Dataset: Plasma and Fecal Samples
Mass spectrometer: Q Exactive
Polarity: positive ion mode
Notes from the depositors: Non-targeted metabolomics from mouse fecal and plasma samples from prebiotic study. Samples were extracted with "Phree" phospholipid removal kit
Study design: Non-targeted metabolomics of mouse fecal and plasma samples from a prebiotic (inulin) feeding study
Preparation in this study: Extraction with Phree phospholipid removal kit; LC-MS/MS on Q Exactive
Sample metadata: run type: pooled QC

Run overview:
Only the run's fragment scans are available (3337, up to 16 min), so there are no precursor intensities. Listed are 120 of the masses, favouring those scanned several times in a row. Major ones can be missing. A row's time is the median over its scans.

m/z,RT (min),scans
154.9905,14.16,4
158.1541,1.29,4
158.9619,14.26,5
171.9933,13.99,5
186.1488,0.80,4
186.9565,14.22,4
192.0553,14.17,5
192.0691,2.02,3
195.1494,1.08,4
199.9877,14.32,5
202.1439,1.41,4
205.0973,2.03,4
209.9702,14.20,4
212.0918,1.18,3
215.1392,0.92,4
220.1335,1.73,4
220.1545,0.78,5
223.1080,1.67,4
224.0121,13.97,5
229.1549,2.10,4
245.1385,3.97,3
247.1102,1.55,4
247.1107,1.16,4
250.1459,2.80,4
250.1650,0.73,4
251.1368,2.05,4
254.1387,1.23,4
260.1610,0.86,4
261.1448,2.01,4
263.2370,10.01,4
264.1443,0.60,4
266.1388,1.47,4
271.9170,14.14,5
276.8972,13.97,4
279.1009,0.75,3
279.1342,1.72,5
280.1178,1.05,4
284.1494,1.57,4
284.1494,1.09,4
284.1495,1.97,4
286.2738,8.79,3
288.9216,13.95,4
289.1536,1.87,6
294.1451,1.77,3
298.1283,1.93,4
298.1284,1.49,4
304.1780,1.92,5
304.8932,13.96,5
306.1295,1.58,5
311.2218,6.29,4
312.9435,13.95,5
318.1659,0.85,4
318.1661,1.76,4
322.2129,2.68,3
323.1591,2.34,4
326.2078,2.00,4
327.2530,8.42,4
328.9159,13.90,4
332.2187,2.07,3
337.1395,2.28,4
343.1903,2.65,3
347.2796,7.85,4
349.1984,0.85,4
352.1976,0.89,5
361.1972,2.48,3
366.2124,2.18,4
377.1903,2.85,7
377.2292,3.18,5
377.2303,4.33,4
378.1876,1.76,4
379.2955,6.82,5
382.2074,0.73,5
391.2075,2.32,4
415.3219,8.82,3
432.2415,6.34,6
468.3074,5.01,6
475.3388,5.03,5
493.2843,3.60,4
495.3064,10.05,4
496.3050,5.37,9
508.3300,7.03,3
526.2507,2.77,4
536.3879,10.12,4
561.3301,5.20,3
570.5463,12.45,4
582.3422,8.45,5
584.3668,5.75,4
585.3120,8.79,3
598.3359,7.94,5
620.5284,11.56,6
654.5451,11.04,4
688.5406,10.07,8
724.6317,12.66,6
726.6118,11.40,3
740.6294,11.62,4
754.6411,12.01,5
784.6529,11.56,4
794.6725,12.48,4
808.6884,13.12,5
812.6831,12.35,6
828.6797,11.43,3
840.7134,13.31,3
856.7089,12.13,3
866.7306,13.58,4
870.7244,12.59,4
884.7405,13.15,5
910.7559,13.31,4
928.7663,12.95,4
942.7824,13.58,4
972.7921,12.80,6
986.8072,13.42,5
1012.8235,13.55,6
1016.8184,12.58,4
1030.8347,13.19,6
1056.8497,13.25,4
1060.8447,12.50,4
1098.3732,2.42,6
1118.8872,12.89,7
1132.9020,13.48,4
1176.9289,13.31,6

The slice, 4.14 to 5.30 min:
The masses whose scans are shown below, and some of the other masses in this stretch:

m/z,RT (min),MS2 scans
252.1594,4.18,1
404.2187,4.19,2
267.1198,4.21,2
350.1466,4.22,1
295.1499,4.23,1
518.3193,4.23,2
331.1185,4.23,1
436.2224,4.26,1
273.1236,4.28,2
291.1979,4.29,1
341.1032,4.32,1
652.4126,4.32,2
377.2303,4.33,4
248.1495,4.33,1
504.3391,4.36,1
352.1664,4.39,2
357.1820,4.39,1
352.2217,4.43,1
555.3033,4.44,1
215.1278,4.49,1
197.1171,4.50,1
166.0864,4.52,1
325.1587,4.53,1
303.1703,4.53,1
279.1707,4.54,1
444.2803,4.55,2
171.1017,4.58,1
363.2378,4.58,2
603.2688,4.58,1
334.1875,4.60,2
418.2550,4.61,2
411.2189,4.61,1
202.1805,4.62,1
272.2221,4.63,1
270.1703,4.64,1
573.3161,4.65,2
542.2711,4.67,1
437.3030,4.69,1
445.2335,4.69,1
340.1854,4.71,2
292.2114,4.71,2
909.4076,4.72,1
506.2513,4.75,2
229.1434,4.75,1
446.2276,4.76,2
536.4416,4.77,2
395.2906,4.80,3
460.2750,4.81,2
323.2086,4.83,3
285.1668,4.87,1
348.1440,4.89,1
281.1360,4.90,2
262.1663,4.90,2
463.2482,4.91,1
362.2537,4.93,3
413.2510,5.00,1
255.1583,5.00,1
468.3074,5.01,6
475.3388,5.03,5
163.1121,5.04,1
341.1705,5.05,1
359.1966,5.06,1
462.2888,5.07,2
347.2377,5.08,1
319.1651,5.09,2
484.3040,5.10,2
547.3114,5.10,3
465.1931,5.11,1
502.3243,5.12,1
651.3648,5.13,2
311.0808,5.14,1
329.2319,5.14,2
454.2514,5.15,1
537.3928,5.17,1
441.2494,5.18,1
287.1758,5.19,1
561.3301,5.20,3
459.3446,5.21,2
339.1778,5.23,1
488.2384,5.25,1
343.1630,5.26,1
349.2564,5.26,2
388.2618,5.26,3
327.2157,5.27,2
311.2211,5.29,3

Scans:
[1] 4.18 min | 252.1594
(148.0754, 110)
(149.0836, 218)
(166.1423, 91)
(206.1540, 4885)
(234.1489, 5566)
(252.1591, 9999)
Ion C14H22NO3+, likely [M+H]+ of C14H21NO3; structure open.
Structure candidates for C14H21NO3 [M+H]+, most likely first: CC(C)CC(NCCc1ccc(O)cc1)C(=O)O 0.10 | 8-(5-hydroxy-6-methyl-2-pyridinyl)octanoic acid, Cc1nc(CCCCCCCC(=O)O)ccc1O 0.06 | 2-[(2-hydroxy-2-phenylethyl)amino]-4-methylpentanoic acid, CC(C)CC(NCC(O)c1ccccc1)C(=O)O 0.05 | something else 0.79
Assigned peaks: 206.1540 C13H20NO+ | 234.1489 C14H20NO2+ | 252.1591 C14H22NO3+ precursor

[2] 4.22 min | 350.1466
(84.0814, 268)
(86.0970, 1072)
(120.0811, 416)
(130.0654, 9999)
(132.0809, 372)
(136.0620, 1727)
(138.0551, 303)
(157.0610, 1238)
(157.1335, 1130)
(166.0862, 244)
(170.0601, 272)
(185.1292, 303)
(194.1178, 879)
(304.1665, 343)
Small ions: 157.0610 C6H9N2O3+, 136.0620 C5H6N5+, 130.0654 C9H8N+, 86.0970 C5H12N+. Formula candidates: C15H20N5O5+, score 0.08.

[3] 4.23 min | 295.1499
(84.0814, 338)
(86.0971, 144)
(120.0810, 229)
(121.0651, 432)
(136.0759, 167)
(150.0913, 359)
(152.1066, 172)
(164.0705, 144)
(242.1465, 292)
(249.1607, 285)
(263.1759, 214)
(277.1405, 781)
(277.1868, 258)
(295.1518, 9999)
Ion C11H23N2O7+; neutral C11H22N2O7, RDBE 2; structure open.
Assigned peaks: 84.0814 C5H10N+ | 86.0971 C5H12N+ | 120.0810 C8H10N+ | 121.0651 C8H9O+ | 136.0759 C8H10NO+ | 150.0913 C9H12NO+ | 152.1066 C9H14NO+ | 164.0705 C9H10NO2+ | 277.1405 C11H21N2O6+ | 295.1518 C11H23N2O7+ precursor

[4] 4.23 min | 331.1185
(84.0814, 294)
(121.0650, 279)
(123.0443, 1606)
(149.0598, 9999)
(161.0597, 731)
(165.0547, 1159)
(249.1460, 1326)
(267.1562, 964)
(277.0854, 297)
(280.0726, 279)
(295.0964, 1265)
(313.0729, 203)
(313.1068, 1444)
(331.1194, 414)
Ion C18H19O6+, likely [M+H]+ of C18H18O6; structure open.
Structure candidates for C18H18O6 [M+H]+, most likely first: 3,4-bis[(3,4-dihydroxyphenyl)methyl]oxolan-2-one, O=C1OCC(Cc2ccc(O)c(O)c2)C1Cc1ccc(O)c(O)c1 0.13 | O=C1OCC(Cc2cc(O)cc(O)c2)C1Cc1cc(O)cc(O)c1 (in silico) 0.06 | something else 0.81
Assigned peaks: 123.0443 C7H7O2+ | 149.0598 C9H9O2+ | 161.0597 C10H9O2+ | 165.0547 C9H9O3+ | 295.0964 C18H15O4+ | 313.1068 C18H17O5+ | 331.1194 C18H19O6+ precursor

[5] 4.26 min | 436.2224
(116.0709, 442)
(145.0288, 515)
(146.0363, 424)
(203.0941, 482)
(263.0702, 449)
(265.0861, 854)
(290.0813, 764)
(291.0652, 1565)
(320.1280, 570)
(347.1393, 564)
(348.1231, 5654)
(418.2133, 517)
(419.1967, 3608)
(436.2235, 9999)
Ion C25H30N3O4+, likely [M+H]+ of C25H29N3O4; structure open.
Structure candidates for C25H29N3O4 [M+H]+, most likely first: Cadabicine, O=C1C=Cc2ccc(O)c(c2)Oc2ccc(cc2)C=CC(=O)NCCCNCCCCN1 0.28 | O=C1C=Cc2ccc(cc2)Oc2cc(ccc2O)C=CC(=O)NCCCNCCCCN1 (in silico) 0.08 | something else 0.64
Assigned peaks: 116.0709 C5H10NO2+ | 145.0288 C9H5O2+ | 263.0702 C17H11O3+ | 265.0861 C17H13O3+ | 290.0813 C18H12NO3+ | 291.0652 C18H11O4+ | 320.1280 C20H18NO3+ | 347.1393 C21H19N2O3+ | 348.1231 C21H18NO4+ | 418.2133 C25H28N3O3+ | 419.1967 C25H27N2O4+ | 436.2235 C25H30N3O4+ precursor

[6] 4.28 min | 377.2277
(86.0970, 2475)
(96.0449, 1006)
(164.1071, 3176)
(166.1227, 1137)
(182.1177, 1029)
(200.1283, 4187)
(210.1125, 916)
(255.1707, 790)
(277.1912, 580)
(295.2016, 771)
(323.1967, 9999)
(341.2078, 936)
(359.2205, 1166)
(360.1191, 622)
Ion C17H33N2O7+, likely [M+H]+ of C17H32N2O7; structure open.
Assigned peaks: 86.0970 C5H12N+ | 96.0449 C5H6NO+ | 164.1071 C10H14NO+ | 166.1227 C10H16NO+ | 182.1177 C10H16NO2+ | 200.1283 C10H18NO3+ | 255.1707 C13H23N2O3+ | 277.1912 C16H25N2O2+ | 295.2016 C16H27N2O3+ | 323.1967 C17H27N2O4+ | 341.2078 C17H29N2O5+

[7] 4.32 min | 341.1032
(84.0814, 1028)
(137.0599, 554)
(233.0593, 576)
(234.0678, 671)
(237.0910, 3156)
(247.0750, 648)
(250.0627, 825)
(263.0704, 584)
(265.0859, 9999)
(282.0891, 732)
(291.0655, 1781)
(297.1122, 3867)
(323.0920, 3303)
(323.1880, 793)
Neutral losses: H2O to 323.0920. Small ions: 84.0814 C5H10N+.

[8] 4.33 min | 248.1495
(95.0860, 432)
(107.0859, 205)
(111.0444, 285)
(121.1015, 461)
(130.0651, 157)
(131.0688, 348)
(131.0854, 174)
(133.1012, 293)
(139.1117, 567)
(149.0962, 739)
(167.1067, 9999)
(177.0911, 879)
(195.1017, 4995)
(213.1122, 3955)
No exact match. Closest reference: 4-Oxododecanedioic acid, O=C(O)CCCCCCCC(=O)CCC(=O)O ([M+NH4]+ 262.1649), shifted by -14.0157 (-CH2). That gives C11H18O5 ([M+NH4]+). The formula is firmer than the structure.
Assigned peaks: 95.0860 C7H11+ | 107.0859 C8H11+ | 111.0444 C6H7O2+ | 121.1015 C9H13+ | 131.0854 C10H11+ | 133.1012 C10H13+ | 139.1117 C9H15O+ | 149.0962 C10H13O+ | 167.1067 C10H15O2+ | 177.0911 C11H13O2+ | 195.1017 C11H15O3+ | 213.1122 C11H17O4+

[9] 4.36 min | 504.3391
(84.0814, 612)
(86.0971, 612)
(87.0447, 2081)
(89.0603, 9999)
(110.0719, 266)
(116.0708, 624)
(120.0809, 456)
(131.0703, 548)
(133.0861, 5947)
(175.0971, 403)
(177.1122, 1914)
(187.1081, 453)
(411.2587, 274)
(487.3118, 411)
Ion C22H50NO11+, likely [M+NH4]+ of C22H46O11; structure open.
Structure candidates for C22H46O11 [M+NH4]+, most likely first: CC(O)COC(C)COCCOCCOCCOCCOCCOCCOCCOCCO (in silico) 0.12 | OCCOCCOCCOCCOCCCCOCCOCCOCCOCCOCCO 0.04 | CC(CO)OCC(C)OCCOCCOCCOCCOCCOCCOCCOCCO (in silico) 0.03 | something else 0.81
Assigned peaks: 87.0447 C4H7O2+ | 89.0603 C4H9O2+ | 131.0703 C6H11O3+ | 133.0861 C6H13O3+ | 175.0971 C8H15O4+ | 177.1122 C8H17O4+ | 487.3118 C22H47O11+

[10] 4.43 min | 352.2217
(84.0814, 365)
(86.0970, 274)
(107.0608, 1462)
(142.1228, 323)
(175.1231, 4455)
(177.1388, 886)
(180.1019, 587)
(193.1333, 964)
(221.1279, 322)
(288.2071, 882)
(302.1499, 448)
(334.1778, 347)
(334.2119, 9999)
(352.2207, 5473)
Neutral losses: H2O to 334.2119. Formula candidates: C18H30N3O4+, score 0.78. Top candidate: [M+H]+ of C18H29N3O4. Under C18H30N3O4+: fragments: 334.2119 C18H28N3O3+, 288.2071 C17H26N3O+, 193.1333 C11H17N2O+, 180.1019 C10H14NO2+, 177.1388 C11H17N2+, 175.1231 C11H15N2+, 107.0608 C6H7N2+.

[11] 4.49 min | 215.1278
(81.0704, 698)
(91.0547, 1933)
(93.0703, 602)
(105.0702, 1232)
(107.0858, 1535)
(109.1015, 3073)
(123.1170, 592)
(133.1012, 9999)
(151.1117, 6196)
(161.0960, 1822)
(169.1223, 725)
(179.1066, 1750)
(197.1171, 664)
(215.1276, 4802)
Level 3: C11H18O4 | [M+H]+ | 2-Undecenedioic acid or isomer | O=C(O)C=CCCCCCCCC(=O)O Lipid shorthand: FA 11:2;O2.
Assigned peaks: 81.0704 C6H9+ | 91.0547 C7H7+ | 93.0703 C7H9+ | 105.0702 C8H9+ | 107.0858 C8H11+ | 109.1015 C8H13+ | 123.1170 C9H15+ | 133.1012 C10H13+ | 151.1117 C10H15O+ | 215.1276 C11H19O4+ precursor

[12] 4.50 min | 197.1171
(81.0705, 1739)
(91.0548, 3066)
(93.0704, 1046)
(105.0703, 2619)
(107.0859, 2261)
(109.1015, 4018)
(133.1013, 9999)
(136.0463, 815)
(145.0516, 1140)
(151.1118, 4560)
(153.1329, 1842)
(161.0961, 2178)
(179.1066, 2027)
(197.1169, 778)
Comes out with scan 11, and together they fit one molecule, C11H18O4, as [M+H]+ there and [M+H-H2O]+ here. The ion is then C11H17O3+.
Structure candidates for C11H16O3 [M+H]+, most likely first: Loliolide, CC1(C)CC(O)CC2(C)OC(=O)C=C12 0.27 | 1-oxacyclododec-9-ene-2,12-dione, O=C1CC=CCCCCCCC(=O)O1 0.04 | something else 0.69
Assigned peaks: 81.0705 C6H9+ | 91.0548 C7H7+ | 93.0704 C7H9+ | 105.0703 C8H9+ | 107.0859 C8H11+ | 109.1015 C8H13+ | 133.1013 C10H13+ | 151.1118 C10H15O+ | 161.0961 C11H13O+ | 179.1066 C11H15O2+ | 197.1169 C11H17O3+ precursor

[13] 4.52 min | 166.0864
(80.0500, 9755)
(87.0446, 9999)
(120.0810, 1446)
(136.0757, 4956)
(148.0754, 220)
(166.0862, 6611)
Composition C9H12NO2+; not identified further.
Assigned peaks: 80.0500 C5H6N+ | 87.0446 C4H7O2+ | 120.0810 C8H10N+ | 136.0757 C8H10NO+ | 166.0862 C9H12NO2+ precursor

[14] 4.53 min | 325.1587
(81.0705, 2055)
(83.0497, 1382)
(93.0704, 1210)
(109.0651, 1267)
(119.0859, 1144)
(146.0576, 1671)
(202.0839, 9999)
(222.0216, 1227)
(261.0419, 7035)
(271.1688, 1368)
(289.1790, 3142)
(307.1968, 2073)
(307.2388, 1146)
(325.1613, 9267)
Small ions: 119.0859 C9H11+, 109.0651 C7H9O+, 93.0704 C7H9+, 83.0497 C5H7O+, 81.0705 C6H9+.

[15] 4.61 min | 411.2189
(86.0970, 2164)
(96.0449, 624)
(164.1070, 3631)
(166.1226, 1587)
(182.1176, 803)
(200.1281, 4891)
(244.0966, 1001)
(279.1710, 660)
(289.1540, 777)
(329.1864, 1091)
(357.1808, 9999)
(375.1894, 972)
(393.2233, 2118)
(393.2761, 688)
Small ions: 96.0449 C5H6NO+, 86.0970 C5H12N+.

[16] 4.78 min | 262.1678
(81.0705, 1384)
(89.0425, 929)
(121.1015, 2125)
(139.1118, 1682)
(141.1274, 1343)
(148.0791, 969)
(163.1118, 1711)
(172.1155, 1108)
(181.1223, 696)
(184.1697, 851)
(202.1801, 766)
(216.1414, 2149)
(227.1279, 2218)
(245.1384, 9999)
Small ions: 141.1274 C9H17O+, 139.1118 C9H15O+, 81.0705 C6H9+.

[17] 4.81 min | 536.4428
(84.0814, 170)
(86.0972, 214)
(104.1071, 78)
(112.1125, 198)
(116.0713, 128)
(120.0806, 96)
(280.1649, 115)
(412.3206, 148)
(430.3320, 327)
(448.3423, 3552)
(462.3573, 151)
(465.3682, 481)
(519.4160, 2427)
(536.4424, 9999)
Ion C31H58N3O4+, likely [M+H]+ of C31H57N3O4; structure open.
Structure candidates for C31H57N3O4 [M+H]+, most likely first: CC(CCC(=O)NCCCNCCCCN)C1CCC2C3C(O)C(O)C4CC(O)CCC4(C)C3CCC12C (in silico) 0.14 | CC(CCC(=O)NCCCCNCCCN)C1CCC2C3C(O)C(O)C4CC(O)CCC4(C)C3CCC12C (in silico) 0.05 | Spermidine-CA, CC(CCC(=O)NCCCNCCCCN)C1CCC2C3C(O)CC4CC(O)CCC4(C)C3CC(O)C12C (in silico) 0.03 | something else 0.78
Assigned peaks: 84.0814 C5H10N+ | 86.0972 C5H12N+ | 112.1125 C7H14N+ | 448.3423 C27H46NO4+ | 462.3573 C28H48NO4+ | 465.3682 C27H49N2O4+ | 519.4160 C31H55N2O4+ | 536.4424 C31H58N3O4+ precursor

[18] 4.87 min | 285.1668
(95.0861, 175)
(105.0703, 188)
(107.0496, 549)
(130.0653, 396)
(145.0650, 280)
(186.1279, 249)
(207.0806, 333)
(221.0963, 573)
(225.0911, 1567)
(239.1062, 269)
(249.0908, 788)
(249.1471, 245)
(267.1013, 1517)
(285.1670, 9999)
Neutral losses: 2 H2O to 249.1471. Small ions: 130.0653 C9H8N+, 105.0703 C8H9+, 95.0861 C7H11+.

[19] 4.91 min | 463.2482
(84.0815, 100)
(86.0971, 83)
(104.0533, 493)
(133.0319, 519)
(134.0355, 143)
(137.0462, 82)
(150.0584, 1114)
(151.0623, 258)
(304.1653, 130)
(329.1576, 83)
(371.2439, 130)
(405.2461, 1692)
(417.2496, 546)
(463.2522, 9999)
Ion C20H40NaO10+, likely [M+Na]+ of C20H40O10; structure open.

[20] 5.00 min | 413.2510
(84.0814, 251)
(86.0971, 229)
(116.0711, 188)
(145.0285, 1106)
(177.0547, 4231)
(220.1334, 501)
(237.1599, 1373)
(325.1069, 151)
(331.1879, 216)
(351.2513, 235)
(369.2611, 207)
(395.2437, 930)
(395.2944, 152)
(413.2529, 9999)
Small ions: 86.0971 C5H12N+, 84.0814 C5H10N+.

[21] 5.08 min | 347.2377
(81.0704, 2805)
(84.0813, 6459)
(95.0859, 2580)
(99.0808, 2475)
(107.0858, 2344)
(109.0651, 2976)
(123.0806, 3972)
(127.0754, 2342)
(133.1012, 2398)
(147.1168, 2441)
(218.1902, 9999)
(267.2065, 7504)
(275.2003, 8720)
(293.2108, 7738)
Small ions: 147.1168 C11H15+, 133.1012 C10H13+, 127.0754 C7H11O2+, 123.0806 C8H11O+, 109.0651 C7H9O+, 107.0858 C8H11+, 99.0808 C6H11O+, 95.0859 C7H11+, 84.0813 C5H10N+, 81.0704 C6H9+.

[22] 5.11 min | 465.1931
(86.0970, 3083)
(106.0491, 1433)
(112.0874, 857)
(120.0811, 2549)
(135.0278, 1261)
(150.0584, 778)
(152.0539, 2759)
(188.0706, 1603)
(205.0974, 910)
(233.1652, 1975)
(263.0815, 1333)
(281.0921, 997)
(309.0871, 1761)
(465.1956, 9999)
Small ions: 120.0811 C8H10N+, 86.0970 C5H12N+.

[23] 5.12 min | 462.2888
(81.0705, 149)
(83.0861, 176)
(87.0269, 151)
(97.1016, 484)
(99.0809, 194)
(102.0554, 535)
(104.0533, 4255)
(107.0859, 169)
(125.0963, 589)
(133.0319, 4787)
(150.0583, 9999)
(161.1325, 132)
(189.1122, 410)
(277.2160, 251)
Ion formula probably C23H44NO6S+.
Assigned peaks: 97.1016 C7H13+ | 102.0554 C4H8NO2+ | 104.0533 C4H10NS+ | 125.0963 C8H13O+ | 133.0319 C5H9O2S+ | 150.0583 C5H12NO2S+ | 189.1122 C9H17O4+

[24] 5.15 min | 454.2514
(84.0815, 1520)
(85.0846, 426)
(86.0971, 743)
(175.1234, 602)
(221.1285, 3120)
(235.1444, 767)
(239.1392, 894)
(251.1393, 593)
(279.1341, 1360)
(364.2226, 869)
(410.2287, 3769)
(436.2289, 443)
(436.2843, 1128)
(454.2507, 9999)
Small ions: 86.0971 C5H12N+, 84.0815 C5H10N+.

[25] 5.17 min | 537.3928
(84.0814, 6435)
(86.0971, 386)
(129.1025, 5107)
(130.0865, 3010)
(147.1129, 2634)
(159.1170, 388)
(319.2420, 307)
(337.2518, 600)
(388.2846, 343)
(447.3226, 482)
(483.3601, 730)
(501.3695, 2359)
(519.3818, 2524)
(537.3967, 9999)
[M+H]+, C30H52N2O6, CC(CCC(=O)NC(CCCCN)C(=O)O)C1CCC2C3C(O)CC4CC(O)CCC4(C)C3CC(O)C12C, Lys-CA [level 2] The spectrum does not separate it from Lys-bMCA (CC(CCC(=O)NC(CCCCN)C(=O)O)C1CCC2C3C(O)C(O)C4CC(O)CCC4(C)C3CCC12C).
Assigned peaks: 84.0814 C5H10N+ | 86.0971 C5H12N+ | 129.1025 C6H13N2O+ | 130.0865 C6H12NO2+ | 147.1129 C6H15N2O2+ | 159.1170 C12H15+ | 483.3601 C30H47N2O3+ | 501.3695 C30H49N2O4+ | 519.3818 C30H51N2O5+ | 537.3967 C30H53N2O6+ precursor

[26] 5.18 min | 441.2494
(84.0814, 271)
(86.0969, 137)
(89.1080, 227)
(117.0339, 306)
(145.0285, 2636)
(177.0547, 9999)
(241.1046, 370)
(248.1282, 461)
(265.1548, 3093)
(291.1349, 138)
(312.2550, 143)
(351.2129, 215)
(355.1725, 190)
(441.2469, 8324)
Formula candidates: C24H33N4O4+, score 0.65. Top candidate: [M+H]+ of C24H32N4O4. Under C24H33N4O4+: assigned ions: 265.1548 C14H21N2O3+, 248.1282 C14H18NO3+, 177.0547 C10H9O3+, 145.0285 C9H5O2+.

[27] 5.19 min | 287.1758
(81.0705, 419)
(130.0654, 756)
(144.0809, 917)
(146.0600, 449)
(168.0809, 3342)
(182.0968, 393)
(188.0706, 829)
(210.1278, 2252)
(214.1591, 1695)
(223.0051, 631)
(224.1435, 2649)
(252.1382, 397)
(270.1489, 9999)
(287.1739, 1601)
Likely CCCCCC1NC(C(=O)O)Cc2c1[nH]c1ccccc21 (C17H22N2O2, [M+H]+).
Structure candidates for C17H22N2O2 [M+H]+, most likely first: CCCCCC1NC(C(=O)O)Cc2c1[nH]c1ccccc21 0.70 | something else 0.30
Assigned peaks: 81.0705 C6H9+ | 130.0654 C9H8N+ indolylmethyl (quinolinium) | 144.0809 C10H10N+ | 146.0600 C9H8NO+ | 168.0809 C12H10N+ | 188.0706 C11H10NO2+ | 210.1278 C15H16N+ | 214.1591 C15H20N+ | 224.1435 C16H18N+ | 270.1489 C17H20NO2+ | 287.1739 C17H23N2O2+ precursor

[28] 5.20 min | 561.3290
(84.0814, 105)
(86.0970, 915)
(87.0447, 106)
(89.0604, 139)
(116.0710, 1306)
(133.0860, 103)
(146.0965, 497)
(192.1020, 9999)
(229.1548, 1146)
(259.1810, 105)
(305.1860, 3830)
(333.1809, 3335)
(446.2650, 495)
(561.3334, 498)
Ion formula probably C29H45N4O7+.
Assigned peaks: 86.0970 C5H12N+ | 116.0710 C5H10NO2+ | 146.0965 C10H12N+ | 192.1020 C11H14NO2+ | 229.1548 C11H21N2O3+ | 305.1860 C17H25N2O3+ | 333.1809 C18H25N2O4+ | 446.2650 C24H36N3O5+ | 561.3334 C29H45N4O7+ precursor

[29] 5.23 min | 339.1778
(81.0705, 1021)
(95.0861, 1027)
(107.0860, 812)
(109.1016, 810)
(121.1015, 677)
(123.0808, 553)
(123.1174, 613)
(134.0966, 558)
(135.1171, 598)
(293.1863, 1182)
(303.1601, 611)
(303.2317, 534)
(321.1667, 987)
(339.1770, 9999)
Neutral losses: H2O to 321.1667. Small ions: 135.1171 C10H15+, 134.0966 C9H12N+, 123.1174 C9H15+, 123.0808 C8H11O+, 121.1015 C9H13+, 109.1016 C8H13+, 107.0860 C8H11+, 95.0861 C7H11+, 81.0705 C6H9+.

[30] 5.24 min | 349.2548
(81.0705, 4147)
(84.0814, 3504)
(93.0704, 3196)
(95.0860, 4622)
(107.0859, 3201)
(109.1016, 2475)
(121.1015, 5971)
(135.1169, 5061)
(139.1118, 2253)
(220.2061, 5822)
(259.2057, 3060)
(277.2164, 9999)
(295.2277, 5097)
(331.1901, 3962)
Small ions: 139.1118 C9H15O+, 135.1169 C10H15+, 121.1015 C9H13+, 109.1016 C8H13+, 107.0859 C8H11+, 95.0860 C7H11+, 93.0704 C7H9+, 84.0814 C5H10N+, 81.0705 C6H9+.

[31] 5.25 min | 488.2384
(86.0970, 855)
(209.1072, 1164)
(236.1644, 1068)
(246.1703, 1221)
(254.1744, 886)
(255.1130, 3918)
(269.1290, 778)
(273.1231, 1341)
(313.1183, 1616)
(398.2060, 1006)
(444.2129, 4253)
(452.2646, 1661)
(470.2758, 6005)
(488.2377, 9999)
Small ions: 86.0970 C5H12N+.

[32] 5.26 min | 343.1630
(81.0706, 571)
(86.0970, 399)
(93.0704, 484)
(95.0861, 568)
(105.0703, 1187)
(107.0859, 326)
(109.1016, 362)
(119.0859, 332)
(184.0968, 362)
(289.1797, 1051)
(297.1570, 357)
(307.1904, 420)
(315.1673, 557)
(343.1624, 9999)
Ion C17H24N2NaO4+, likely [M+Na]+ of C17H24N2O4; structure open. This ion alone may not settle the call.
Assigned peaks: 81.0706 C6H9+ | 86.0970 C5H12N+ | 93.0704 C7H9+ | 95.0861 C7H11+ | 105.0703 C8H9+ | 107.0859 C8H11+ | 109.1016 C8H13+ | 119.0859 C9H11+ | 184.0968 C9H14NO3+ | 297.1570 C16H22N2NaO2+ | 315.1673 C16H24N2NaO3+ | 343.1624 C17H24N2NaO4+ precursor

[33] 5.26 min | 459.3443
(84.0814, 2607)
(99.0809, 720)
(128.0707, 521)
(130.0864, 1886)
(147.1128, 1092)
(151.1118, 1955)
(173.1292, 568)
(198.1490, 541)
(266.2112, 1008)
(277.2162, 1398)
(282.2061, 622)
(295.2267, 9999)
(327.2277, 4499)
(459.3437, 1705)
Ion formula probably C24H47N2O6+. A better scan would help confirm this.
Assigned peaks: 84.0814 C5H10N+ | 99.0809 C6H11O+ | 128.0707 C6H10NO2+ | 130.0864 C6H12NO2+ | 147.1128 C6H15N2O2+ | 151.1118 C10H15O+ | 173.1292 C8H17N2O2+ | 198.1490 C11H20NO2+ | 266.2112 C16H28NO2+ | 282.2061 C16H28NO3+ | 295.2267 C18H31O3+ | 327.2277 C17H31N2O4+ | 459.3437 C24H47N2O6+ precursor

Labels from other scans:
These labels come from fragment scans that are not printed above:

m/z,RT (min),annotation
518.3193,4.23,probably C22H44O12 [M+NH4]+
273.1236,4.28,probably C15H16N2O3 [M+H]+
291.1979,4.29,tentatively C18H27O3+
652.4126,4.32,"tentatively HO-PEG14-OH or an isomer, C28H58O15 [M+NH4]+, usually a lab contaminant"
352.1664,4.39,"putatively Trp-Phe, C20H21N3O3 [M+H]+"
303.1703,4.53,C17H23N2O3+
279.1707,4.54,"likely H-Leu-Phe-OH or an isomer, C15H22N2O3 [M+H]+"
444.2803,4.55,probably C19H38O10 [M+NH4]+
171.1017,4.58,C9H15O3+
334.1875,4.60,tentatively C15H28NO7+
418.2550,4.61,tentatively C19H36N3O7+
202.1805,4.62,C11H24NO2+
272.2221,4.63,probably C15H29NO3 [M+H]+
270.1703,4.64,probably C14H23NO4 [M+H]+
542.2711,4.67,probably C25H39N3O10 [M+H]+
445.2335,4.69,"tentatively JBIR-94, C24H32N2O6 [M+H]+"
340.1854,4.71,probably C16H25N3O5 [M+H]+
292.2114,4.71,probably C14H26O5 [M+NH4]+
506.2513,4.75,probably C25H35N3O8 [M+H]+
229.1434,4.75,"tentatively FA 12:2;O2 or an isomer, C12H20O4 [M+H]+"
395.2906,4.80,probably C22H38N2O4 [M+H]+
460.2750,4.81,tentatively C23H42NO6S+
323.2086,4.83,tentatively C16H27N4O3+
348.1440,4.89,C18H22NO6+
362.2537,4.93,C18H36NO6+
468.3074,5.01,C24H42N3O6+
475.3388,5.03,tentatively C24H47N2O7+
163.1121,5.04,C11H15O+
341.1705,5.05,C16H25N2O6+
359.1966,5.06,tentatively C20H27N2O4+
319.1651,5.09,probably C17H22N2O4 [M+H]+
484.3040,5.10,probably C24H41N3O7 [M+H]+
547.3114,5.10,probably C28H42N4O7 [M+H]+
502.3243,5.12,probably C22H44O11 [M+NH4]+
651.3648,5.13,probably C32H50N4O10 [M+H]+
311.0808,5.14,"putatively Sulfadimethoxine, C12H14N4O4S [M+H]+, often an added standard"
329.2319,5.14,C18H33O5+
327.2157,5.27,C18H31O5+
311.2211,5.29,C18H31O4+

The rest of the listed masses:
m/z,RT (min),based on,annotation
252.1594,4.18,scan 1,probably C14H21NO3 [M+H]+
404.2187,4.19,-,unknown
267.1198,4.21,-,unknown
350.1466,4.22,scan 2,unknown
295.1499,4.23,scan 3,C11H23N2O7+
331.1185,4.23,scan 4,probably C18H18O6 [M+H]+
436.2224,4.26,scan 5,probably C25H29N3O4 [M+H]+
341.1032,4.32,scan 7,unknown
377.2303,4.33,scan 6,probably C17H32N2O7 [M+H]+
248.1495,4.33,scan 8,probably C11H18O5 [M+NH4]+
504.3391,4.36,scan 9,probably C22H46O11 [M+NH4]+
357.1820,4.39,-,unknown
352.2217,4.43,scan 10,unknown
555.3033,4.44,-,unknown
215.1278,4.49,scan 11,"tentatively 2-Undecenedioic acid or an isomer, C11H18O4 [M+H]+"
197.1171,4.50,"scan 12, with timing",probably [M+H-H2O]+ of the molecule that gives 215.1278 (tentatively 2-Undecenedioic acid or an isomer)
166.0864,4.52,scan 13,C9H12NO2+
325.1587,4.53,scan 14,unknown
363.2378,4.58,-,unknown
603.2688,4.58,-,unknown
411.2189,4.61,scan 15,unknown
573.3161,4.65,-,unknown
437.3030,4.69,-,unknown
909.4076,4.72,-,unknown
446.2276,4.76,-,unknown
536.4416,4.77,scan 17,probably C31H57N3O4 [M+H]+
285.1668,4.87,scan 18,unknown
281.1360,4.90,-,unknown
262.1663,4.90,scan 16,unknown
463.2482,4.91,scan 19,probably C20H40O10 [M+Na]+
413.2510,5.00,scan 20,unknown
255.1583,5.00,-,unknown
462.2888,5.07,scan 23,tentatively C23H44NO6S+
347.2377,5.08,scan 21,unknown
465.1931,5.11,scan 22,unknown
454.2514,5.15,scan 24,unknown
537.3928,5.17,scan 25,"putatively Lys-CA or an isomer, C30H52N2O6 [M+H]+"
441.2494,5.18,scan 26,unknown
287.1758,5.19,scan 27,"likely CCCCCC1NC(C(=O)O)Cc2c1[nH]c1ccccc21, C17H22N2O2 [M+H]+"
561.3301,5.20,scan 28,tentatively C29H45N4O7+
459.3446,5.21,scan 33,tentatively C24H47N2O6+
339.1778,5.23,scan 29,unknown
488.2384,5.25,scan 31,unknown
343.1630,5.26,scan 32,probably C17H24N2O4 [M+Na]+
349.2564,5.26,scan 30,unknown
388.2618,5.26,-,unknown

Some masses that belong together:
- At 4.49 min, 2 masses probably come from one molecule, tentatively 2-Undecenedioic acid or an isomer (C11H18O4): 215.1278 [M+H]+ and 197.1171 [M+H-H2O]+.